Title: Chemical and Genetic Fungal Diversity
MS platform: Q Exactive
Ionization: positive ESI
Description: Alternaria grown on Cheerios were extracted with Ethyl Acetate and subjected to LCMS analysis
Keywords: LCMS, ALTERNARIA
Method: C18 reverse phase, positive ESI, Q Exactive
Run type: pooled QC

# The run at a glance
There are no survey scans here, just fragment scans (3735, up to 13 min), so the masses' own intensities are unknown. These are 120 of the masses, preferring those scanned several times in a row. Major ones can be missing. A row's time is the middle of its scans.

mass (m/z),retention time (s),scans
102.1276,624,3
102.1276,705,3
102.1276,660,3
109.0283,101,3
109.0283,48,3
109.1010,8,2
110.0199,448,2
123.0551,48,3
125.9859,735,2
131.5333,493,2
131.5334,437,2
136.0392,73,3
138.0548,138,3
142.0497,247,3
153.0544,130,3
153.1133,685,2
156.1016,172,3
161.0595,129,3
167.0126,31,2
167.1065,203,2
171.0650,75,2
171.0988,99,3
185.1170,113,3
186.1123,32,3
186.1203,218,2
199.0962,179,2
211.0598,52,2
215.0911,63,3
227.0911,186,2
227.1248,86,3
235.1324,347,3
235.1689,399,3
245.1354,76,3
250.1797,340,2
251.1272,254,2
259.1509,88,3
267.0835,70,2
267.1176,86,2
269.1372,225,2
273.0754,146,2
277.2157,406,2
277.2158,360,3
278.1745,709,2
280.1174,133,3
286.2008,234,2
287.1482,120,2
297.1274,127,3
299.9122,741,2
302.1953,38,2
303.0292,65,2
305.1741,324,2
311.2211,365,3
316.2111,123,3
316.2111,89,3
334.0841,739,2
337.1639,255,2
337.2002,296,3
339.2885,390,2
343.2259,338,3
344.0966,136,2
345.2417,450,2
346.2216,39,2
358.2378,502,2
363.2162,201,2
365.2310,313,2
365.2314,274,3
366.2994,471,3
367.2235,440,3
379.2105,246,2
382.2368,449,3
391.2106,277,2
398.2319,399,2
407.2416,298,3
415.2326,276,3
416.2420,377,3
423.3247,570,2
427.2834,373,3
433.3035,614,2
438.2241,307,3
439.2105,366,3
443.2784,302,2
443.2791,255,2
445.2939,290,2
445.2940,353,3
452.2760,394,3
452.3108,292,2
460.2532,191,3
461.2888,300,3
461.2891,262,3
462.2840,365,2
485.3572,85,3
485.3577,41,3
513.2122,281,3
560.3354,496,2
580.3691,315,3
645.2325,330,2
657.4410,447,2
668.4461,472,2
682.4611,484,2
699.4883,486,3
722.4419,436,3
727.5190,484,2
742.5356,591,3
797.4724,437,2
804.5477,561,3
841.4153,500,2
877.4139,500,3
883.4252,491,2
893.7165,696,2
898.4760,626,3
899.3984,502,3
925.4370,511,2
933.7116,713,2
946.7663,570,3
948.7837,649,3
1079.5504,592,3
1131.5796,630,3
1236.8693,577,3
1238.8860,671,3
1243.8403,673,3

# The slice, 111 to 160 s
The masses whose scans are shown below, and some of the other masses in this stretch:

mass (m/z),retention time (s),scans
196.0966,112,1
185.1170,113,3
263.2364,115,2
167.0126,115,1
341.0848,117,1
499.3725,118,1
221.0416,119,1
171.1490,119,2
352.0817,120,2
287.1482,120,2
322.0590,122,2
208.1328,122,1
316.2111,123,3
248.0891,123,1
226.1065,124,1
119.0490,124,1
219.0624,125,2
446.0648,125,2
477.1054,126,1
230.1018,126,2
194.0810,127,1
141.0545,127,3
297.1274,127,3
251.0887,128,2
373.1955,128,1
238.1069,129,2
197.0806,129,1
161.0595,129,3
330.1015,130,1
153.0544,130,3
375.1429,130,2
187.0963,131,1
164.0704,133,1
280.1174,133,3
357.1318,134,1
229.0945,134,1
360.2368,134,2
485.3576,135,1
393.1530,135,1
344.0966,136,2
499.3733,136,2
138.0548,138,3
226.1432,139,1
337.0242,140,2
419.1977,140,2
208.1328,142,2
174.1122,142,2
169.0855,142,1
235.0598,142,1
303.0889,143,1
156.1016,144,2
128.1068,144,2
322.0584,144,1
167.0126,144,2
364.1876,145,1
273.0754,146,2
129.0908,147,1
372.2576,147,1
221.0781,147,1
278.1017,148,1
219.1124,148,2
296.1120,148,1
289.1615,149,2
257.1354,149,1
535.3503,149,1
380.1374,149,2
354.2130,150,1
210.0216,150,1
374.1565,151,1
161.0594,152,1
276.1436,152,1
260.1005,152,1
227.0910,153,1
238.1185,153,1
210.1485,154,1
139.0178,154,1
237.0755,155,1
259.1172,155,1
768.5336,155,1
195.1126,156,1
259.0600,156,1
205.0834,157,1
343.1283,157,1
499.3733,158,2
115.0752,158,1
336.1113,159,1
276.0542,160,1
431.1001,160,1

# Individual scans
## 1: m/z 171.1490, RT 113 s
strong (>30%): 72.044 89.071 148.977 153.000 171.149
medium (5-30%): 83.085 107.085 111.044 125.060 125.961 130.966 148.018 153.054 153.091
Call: Tentative composition C9H19N2O+.

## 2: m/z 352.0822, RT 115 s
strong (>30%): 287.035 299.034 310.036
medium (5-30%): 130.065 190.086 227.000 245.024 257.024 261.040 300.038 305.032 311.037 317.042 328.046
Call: C13H20Cl2N3O4+; most likely C13H16Cl2N2O4 as [M+NH4]+. No structure assigned.
Peak assignments: 130.065 = C9H8N+ | 190.086 = C11H12NO2+ | 245.024 = C10H11Cl2N2O+ | 257.024 = C11H11Cl2N2O+ | 261.040 = C7H15Cl2N2O4+ (C6H5N lost) | 287.035 = C12H13Cl2N2O2+ | 299.034 = C13H13Cl2N2O2+ (2 H2O + NH3 lost) | 310.036 = C10H14Cl2N3O4+ (C3H6 lost)
Possible structures for C13H16Cl2N2O4 [M+NH4]+ (probability): 0.43 CC(=O)Nc1ccc(C(O)C(CO)NC(=O)C(Cl)Cl)cc1 | 0.57 none of these

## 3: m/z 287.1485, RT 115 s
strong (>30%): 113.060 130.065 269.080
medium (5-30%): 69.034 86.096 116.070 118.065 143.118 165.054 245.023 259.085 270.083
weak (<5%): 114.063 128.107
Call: [M+H]+ of C14H22O6; best candidate, uncertain: C=C(C)C(=O)OCCOCCOCCOC(=O)C(=C)C. Much of the strong signal is not assigned to this ion.

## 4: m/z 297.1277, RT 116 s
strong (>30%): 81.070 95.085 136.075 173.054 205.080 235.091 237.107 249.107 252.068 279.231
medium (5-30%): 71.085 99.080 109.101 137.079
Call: Tentative composition C9H18N6NaO4+.
Peak assignments: 71.085 = C5H11+ | 137.079 = C4H10N4Na+ | 205.080 = C6H10N6NaO+ (C3H8O3 lost) | 235.091 = C7H12N6NaO2+ (C2H6O2 lost) | 237.107 = C7H14N6NaO2+ (C2H4O2 lost) | 249.107 = C8H14N6NaO2+ (CH4O2 lost)
Possible structures for C9H18N6O4 [M+Na]+ (probability): 0.08 COCNc1nc(NCOC)nc(N(CO)CO)n1 | 0.07 COCN(COC)c1nc(N)nc(N(CO)CO)n1 | 0.07 COCN(CO)c1nc(N)nc(N(CO)COC)n1 (in silico) | 0.78 none of these

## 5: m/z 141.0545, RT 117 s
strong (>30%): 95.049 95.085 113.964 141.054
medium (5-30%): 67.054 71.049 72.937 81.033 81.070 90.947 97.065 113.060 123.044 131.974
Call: Precursor loses CO to 113.060, CH2O2 to 95.049, C2H4O2 to 81.033, C2H2O3 to 67.054. By mass alone: 123.044 C7H7O2+, 113.060 C6H9O2+, 97.065 C6H9O+, 95.049 C6H7O+, 81.070 C6H9+, 81.033 C5H5O+, 71.049 C4H7O+, 67.054 C5H7+.

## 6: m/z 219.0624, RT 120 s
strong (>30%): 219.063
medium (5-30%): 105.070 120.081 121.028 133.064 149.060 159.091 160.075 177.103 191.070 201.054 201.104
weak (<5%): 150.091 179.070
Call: By mass alone: 105.070 C8H9+.

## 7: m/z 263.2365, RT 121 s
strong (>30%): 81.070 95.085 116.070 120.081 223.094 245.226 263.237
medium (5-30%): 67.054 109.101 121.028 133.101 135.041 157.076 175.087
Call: Precursor loses H2O to 245.226. By mass alone: 133.101 C10H13+, 109.101 C8H13+, 95.085 C7H11+, 81.070 C6H9+, 67.054 C5H7+.

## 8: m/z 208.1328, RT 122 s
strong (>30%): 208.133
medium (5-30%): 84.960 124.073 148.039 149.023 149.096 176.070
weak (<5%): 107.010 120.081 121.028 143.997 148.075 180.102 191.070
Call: Tentative composition C12H18NO2+. This scan alone may not settle the call.

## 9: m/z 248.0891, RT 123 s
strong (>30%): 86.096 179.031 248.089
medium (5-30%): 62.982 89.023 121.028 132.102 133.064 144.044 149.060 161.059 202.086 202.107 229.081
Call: C11H15NNaO4+; most likely C11H15NO4 as [M+Na]+. No structure assigned. Likely class: Carboxylic acids and derivatives. This ion alone may not settle the call.
Peak assignments: 86.096 = C5H12N+ | 89.023 = C3H5O3+ | 121.028 = C7H5O2+ | 133.064 = C9H9O+ | 144.044 = C9H6NO+ | 149.060 = C9H9O2+ (C2H6NNaO2 lost) | 161.059 = C10H9O2+ | 179.031 = C7H8NaO4+ (C4H7N lost) | 248.089 = precursor

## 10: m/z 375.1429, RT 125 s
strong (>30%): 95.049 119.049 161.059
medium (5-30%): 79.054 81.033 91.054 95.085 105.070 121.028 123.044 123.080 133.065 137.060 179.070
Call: Tentative composition C20H23O7+.
Peak assignments: 79.054 = C6H7+ | 81.033 = C5H5O+ | 91.054 = C7H7+ | 95.049 = C6H7O+ | 95.085 = C7H11+ | 105.070 = C8H9+ | 119.049 = C8H7O+ | 121.028 = C7H5O2+ | 123.044 = C7H7O2+ | 123.080 = C8H11O+ | 133.065 = C9H9O+ | 137.060 = C8H9O2+ | 161.059 = C10H9O2+ | 179.070 = C10H11O3+

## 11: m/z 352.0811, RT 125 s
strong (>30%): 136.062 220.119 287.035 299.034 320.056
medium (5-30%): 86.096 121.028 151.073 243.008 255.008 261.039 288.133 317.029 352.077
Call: Ion formula C13H20Cl2N3O4+; adduct and structure open. Likely class: Benzene and substituted derivatives. This scan alone may not settle the call.
Peak assignments: 86.096 = C5H12N+ | 121.028 = C7H5O2+ | 151.073 = C7H9N3O+• | 243.008 = C10H9Cl2N2O+ | 255.008 = C11H9Cl2N2O+ | 287.035 = C12H13Cl2N2O2+ | 299.034 = C13H13Cl2N2O2+ (2 H2O + NH3 lost) | 320.056 = C12H16Cl2N3O3+ (CH4O lost)

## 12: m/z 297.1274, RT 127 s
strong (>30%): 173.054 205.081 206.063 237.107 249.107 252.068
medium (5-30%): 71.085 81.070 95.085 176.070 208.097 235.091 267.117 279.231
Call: Tentative composition C9H18N6NaO4+. This scan alone may not settle the call.
Peak assignments: 71.085 = C5H11+ | 205.081 = C6H10N6NaO+ (C3H8O3 lost) | 235.091 = C7H12N6NaO2+ (C2H6O2 lost) | 237.107 = C7H14N6NaO2+ (C2H4O2 lost) | 249.107 = C8H14N6NaO2+ (CH4O2 lost) | 267.117 = C8H16N6NaO3+ (CH2O lost)
Possible structures for C9H18N6O4 [M+Na]+ (probability): 0.08 COCN(CO)c1nc(N)nc(N(CO)COC)n1 (in silico) | 0.05 COCN(COC)c1nc(N)nc(N(CO)CO)n1 | 0.04 COCNc1nc(NCOC)nc(N(CO)CO)n1 | 0.83 none of these

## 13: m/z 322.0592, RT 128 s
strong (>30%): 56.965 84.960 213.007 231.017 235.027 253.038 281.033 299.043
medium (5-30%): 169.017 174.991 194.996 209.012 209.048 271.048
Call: Reads as calcium adduct ion (CaC13H16NO6+).

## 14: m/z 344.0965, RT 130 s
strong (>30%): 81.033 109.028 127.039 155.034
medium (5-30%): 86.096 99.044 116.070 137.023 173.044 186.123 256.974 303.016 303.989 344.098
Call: C14H18NO9+; most likely C14H14O9 as [M+NH4]+. No structure assigned.
Peak assignments: 81.033 = C5H5O+ | 99.044 = C5H7O2+ | 109.028 = C6H5O2+ | 127.039 = C6H7O3+ | 137.023 = C7H5O3+ | 155.034 = C7H7O4+ | 173.044 = C7H9O5+ | 344.098 = precursor

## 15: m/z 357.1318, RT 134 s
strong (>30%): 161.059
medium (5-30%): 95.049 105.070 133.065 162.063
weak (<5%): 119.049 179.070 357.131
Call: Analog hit: Methyl 2-hydroxy-4-[(2-hydroxy-4-methoxy-3,6-dimethylbenzoyl)oxy]-3,6-dimethylbenzoate | COC(=O)c1c(C)cc(OC(=O)c2c(C)cc(OC)c(C)c2O)c(C)c1O | [M+H]+ | delta -18.0106 | -H2O. That gives C20H21O6+. Treat the relationship as a lead only.
Peak assignments: 105.070 = C8H9+ | 119.049 = C8H7O+ | 161.059 = C10H9O2+ | 179.070 = C10H11O3+ | 357.131 = precursor

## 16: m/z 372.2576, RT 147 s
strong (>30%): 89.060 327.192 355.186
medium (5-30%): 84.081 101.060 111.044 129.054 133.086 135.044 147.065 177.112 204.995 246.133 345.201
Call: C16H38NO8+; most likely C16H34O8 as [M+NH4]+. No structure assigned. Likely class: Organooxygen compounds. This scan alone may not settle the call.
Peak assignments: 89.060 = C4H9O2+ | 101.060 = C5H9O2+ | 111.044 = C6H7O2+ | 129.054 = C6H9O3+ | 133.086 = C6H13O3+ | 135.044 = C8H7O2+ | 147.065 = C6H11O4+ | 177.112 = C8H17O4+
Possible structures for C16H34O8 [M+NH4]+ (probability): 0.16 CCOCCOCCOCCOCCOCCOCCOCCO | 0.84 none of these

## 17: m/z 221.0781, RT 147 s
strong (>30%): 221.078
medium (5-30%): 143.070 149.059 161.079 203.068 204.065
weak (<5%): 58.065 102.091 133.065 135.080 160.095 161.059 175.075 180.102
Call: C10H14NaO4+; most likely C10H14O4 as [M+Na]+. No structure assigned.
Peak assignments: 133.065 = C9H9O+ | 135.080 = C9H11O+ (CH3NaO3 lost) | 143.070 = C7H11O3+ (C3H3NaO lost) | 149.059 = C9H9O2+ | 161.059 = C10H9O2+ | 203.068 = C10H12NaO3+ (H2O lost) | 221.078 = precursor

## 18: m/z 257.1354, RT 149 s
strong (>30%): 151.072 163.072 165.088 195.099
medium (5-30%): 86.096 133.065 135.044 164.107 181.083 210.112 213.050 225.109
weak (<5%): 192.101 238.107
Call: By mass alone: 164.107 C10H14NO+, 86.096 C5H12N+.

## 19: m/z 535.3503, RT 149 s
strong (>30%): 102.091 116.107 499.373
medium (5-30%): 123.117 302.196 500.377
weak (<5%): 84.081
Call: Precursor loses HCl to 499.373. By mass alone: 123.117 C9H15+, 116.107 C6H14NO+, 102.091 C5H12NO+.

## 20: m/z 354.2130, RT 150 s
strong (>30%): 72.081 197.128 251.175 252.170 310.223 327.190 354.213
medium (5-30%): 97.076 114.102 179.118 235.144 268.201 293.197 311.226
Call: Tentative composition C16H28N5O4+.
Peak assignments: 72.081 = C4H10N+ | 97.076 = C5H9N2+ | 114.102 = C5H12N3+ | 179.118 = C10H15N2O+ | 197.128 = C10H17N2O2+ | 235.144 = C13H19N2O2+ | 251.175 = C14H23N2O2+ | 252.170 = C13H22N3O2+ | 268.201 = C14H26N3O2+ (C2H2N2O2 lost) | 293.197 = C15H25N4O2+ (CH3NO2 lost) | 310.223 = C15H28N5O2+ (CO2 lost) | 327.190 = C14H25N5O4+• | 354.213 = precursor

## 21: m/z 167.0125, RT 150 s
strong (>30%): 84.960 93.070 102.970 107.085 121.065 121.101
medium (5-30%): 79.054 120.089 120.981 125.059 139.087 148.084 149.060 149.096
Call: Likely inorganic or metal-containing ion. This scan alone may not settle the call.

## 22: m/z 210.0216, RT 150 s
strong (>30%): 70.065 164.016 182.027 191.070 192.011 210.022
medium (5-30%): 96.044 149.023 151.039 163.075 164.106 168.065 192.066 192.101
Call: C9H8NO3S+; most likely C9H7NO3S as [M+H]+. No structure assigned.
Peak assignments: 96.044 = C5H6NO+ | 149.023 = C8H5O3+ (CH3NS lost) | 151.039 = C8H7O3+ (CHNS lost) | 164.016 = C8H6NOS+ (CH2O2 lost) | 182.027 = C8H8NO2S+ (CO lost) | 192.011 = C9H6NO2S+ (H2O lost) | 210.022 = precursor

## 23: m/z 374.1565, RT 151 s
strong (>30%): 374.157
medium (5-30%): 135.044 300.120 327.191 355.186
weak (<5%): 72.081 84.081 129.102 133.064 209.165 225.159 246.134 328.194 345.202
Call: Tentative composition C18H25NNaO6+. This scan alone may not settle the call.

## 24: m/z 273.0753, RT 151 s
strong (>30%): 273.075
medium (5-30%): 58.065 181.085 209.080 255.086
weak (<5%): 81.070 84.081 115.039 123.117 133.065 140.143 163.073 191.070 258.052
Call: C15H13O5+; most likely C15H12O5 as [M+H]+. No structure assigned.

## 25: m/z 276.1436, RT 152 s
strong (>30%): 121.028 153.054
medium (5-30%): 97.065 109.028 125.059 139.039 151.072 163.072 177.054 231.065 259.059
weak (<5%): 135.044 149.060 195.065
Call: Reads as calcium adduct ion (CaC7H25N4O3Na+).

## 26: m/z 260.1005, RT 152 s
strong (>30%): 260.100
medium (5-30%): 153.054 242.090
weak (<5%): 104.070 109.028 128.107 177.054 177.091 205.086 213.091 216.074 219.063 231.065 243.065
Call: Precursor loses H2O to 242.090. By mass alone: 153.054 C8H9O3+, 128.107 C7H14NO+, 109.028 C6H5O2+, 104.070 C4H10NO2+.

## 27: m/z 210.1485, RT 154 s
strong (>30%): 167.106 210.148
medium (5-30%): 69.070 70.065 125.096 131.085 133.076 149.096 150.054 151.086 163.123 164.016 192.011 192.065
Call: Ion formula C12H20NO2+; adduct and structure open. This scan alone may not settle the call.
Peak assignments: 69.070 = C5H9+ | 70.065 = C4H8N+ | 125.096 = C8H13O+ (C4H7NO lost) | 131.085 = C10H11+ | 149.096 = C10H13O+ (C2H7NO lost) | 167.106 = C10H15O2+ (C2H5N lost) | 210.148 = precursor

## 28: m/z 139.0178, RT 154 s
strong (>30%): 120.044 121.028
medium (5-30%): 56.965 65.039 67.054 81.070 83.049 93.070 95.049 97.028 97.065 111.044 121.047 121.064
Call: By mass alone: 65.039 C5H5+.

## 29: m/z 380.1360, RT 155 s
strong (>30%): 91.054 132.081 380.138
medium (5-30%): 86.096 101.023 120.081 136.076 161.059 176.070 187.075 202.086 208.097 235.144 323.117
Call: By mass alone: 136.076 C8H10NO+, 132.081 C9H10N+, 120.081 C8H10N+, 101.023 C4H5O3+, 91.054 C7H7+, 86.096 C5H12N+.

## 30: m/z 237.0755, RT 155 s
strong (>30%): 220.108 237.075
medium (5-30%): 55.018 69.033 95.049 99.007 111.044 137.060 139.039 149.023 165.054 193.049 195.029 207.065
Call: C12H13O5+; most likely C12H12O5 as [M+H]+. No structure assigned.
Peak assignments: 55.018 = C3H3O+ | 69.033 = C4H5O+ | 95.049 = C6H7O+ | 99.007 = C4H3O3+ | 111.044 = C6H7O2+ | 137.060 = C8H9O2+ | 139.039 = C7H7O3+ (C5H6O2 lost) | 149.023 = C8H5O3+ (C4H8O2 lost) | 165.054 = C9H9O3+ (C3H4O2 lost) | 193.049 = C10H9O4+ (C2H4O lost) | 195.029 = C9H7O5+ (C3H6 lost) | 207.065 = C11H11O4+ (CH2O lost) | 237.075 = precursor
Possible structures for C12H12O5 [M+H]+ (probability): 0.22 Radicinin, CC=Cc1cc2c(c(=O)o1)C(=O)C(O)C(C)O2 | 0.78 none of these

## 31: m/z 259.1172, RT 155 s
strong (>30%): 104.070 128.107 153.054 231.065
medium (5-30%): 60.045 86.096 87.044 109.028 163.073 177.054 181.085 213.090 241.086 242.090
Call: Precursor loses NH3 to 242.090. By mass alone: 153.054 C8H9O3+, 128.107 C7H14NO+, 109.028 C6H5O2+, 104.070 C4H10NO2+, 87.044 C4H7O2+, 86.096 C5H12N+, 60.045 C2H6NO+.

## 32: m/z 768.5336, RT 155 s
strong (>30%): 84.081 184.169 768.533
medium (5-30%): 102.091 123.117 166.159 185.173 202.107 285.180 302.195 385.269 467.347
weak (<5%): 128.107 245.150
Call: By mass alone: 166.159 C11H20N+, 123.117 C9H15+, 102.091 C5H12NO+, 84.081 C5H10N+.

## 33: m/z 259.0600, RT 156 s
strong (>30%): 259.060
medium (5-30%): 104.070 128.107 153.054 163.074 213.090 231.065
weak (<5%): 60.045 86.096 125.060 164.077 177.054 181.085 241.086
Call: Precursor loses CO to 231.065. By mass alone: 153.054 C8H9O3+, 104.070 C4H10NO2+, 60.045 C2H6NO+.

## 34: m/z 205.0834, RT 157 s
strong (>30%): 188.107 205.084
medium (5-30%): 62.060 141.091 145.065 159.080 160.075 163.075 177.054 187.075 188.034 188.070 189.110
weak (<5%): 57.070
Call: Tentative composition C10H14NaO3+. This scan alone may not settle the call.

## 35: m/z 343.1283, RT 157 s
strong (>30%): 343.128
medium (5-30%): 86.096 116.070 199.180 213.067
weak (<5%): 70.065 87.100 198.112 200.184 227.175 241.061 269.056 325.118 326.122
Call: C18H19N2O5+; most likely C18H18N2O5 as [M+H]+. No structure assigned. This scan alone may not settle the call.
Peak assignments: 70.065 = C4H8N+ | 86.096 = C5H12N+ | 116.070 = C5H10NO2+ | 241.061 = C13H9N2O3+ | 269.056 = C14H9N2O4+ (C4H10O lost) | 325.118 = C18H17N2O4+ (H2O lost) | 343.128 = precursor

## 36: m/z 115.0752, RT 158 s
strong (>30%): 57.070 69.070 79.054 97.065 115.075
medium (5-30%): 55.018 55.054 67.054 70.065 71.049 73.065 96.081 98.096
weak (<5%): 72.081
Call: Precursor loses H2O to 97.065, 2 H2O to 79.054, CH2O2 to 69.070. By mass alone: 97.065 C6H9O+, 73.065 C4H9O+, 71.049 C4H7O+, 70.065 C4H8N+, 69.070 C5H9+, 67.054 C5H7+, 57.070 C4H9+, 55.054 C4H7+, 55.018 C3H3O+.

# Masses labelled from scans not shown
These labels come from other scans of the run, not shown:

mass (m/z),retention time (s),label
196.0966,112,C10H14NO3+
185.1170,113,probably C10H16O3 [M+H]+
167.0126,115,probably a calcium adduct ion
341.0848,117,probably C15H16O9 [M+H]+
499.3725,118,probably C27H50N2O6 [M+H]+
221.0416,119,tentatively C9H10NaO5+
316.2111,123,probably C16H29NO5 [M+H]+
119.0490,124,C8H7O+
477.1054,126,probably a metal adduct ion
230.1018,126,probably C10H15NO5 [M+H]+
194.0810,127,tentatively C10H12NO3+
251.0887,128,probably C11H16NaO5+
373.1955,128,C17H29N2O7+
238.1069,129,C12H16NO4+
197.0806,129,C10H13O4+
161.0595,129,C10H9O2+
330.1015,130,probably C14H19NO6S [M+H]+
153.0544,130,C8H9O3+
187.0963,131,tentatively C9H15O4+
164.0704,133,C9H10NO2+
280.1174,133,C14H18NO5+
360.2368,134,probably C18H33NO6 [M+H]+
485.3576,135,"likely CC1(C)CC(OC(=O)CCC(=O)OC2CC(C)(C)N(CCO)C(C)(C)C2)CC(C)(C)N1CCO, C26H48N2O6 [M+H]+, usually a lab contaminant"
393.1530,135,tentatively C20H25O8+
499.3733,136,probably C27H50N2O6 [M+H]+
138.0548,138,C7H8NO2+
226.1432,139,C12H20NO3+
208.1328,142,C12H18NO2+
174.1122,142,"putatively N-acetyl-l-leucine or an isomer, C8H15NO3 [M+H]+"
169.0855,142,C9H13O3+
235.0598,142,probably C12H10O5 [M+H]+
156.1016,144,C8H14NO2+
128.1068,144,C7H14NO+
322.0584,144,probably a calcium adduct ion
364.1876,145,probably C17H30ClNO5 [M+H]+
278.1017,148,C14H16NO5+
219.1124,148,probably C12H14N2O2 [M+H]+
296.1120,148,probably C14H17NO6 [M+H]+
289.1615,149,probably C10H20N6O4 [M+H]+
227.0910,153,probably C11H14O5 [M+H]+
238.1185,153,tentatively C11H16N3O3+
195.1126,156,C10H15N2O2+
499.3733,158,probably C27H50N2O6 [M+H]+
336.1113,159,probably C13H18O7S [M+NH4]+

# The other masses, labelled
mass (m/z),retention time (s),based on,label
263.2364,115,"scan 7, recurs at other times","no label (perhaps background, or a peak's tail)"
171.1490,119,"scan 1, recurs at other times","tentatively C9H19N2O+ (perhaps background, or a peak's tail)"
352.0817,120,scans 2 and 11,probably C13H16Cl2N2O4 [M+NH4]+
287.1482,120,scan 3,"tentatively C=C(C)C(=O)OCCOCCOCCOC(=O)C(=C)C, C14H22O6 [M+H]+ (the spectrum may be mixed), usually a lab contaminant"
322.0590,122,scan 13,probably a calcium adduct ion
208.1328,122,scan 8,tentatively C12H18NO2+
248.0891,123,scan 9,probably C11H15NO4 [M+Na]+
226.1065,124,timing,probably [M+H]+ of the molecule that gives 248.0891 (C11H15NO4)
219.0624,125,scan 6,no label
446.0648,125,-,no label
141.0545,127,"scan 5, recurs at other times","no label (perhaps background, or a peak's tail)"
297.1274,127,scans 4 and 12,tentatively C9H18N6NaO4+
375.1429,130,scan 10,tentatively C20H23O7+
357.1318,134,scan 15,C20H21O6+
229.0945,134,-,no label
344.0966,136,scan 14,probably C14H14O9 [M+NH4]+
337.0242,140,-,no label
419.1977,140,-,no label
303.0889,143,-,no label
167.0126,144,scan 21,probably an inorganic or metal-containing ion
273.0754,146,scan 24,probably C15H12O5 [M+H]+
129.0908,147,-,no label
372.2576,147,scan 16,probably C16H34O8 [M+NH4]+
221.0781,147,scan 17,probably C10H14O4 [M+Na]+
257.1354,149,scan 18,no label
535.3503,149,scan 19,no label
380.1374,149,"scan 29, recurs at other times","no label (perhaps background, or a peak's tail)"
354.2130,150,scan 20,tentatively C16H28N5O4+
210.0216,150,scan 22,probably C9H7NO3S [M+H]+
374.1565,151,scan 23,tentatively C18H25NNaO6+
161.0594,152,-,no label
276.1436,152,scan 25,probably a calcium adduct ion
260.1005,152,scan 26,no label
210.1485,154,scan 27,probably C12H20NO2+
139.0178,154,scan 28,no label
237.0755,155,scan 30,probably C12H12O5 [M+H]+
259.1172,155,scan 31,no label
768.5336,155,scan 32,no label
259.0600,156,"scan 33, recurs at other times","no label (perhaps background, or a peak's tail)"
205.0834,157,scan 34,tentatively C10H14NaO3+
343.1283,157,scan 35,probably C18H18N2O5 [M+H]+
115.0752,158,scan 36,no label
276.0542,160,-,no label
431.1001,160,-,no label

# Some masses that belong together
- At 123 s, 2 masses probably come from one molecule, C11H15NO4: 248.0891 [M+Na]+ and 226.1065 [M+H]+.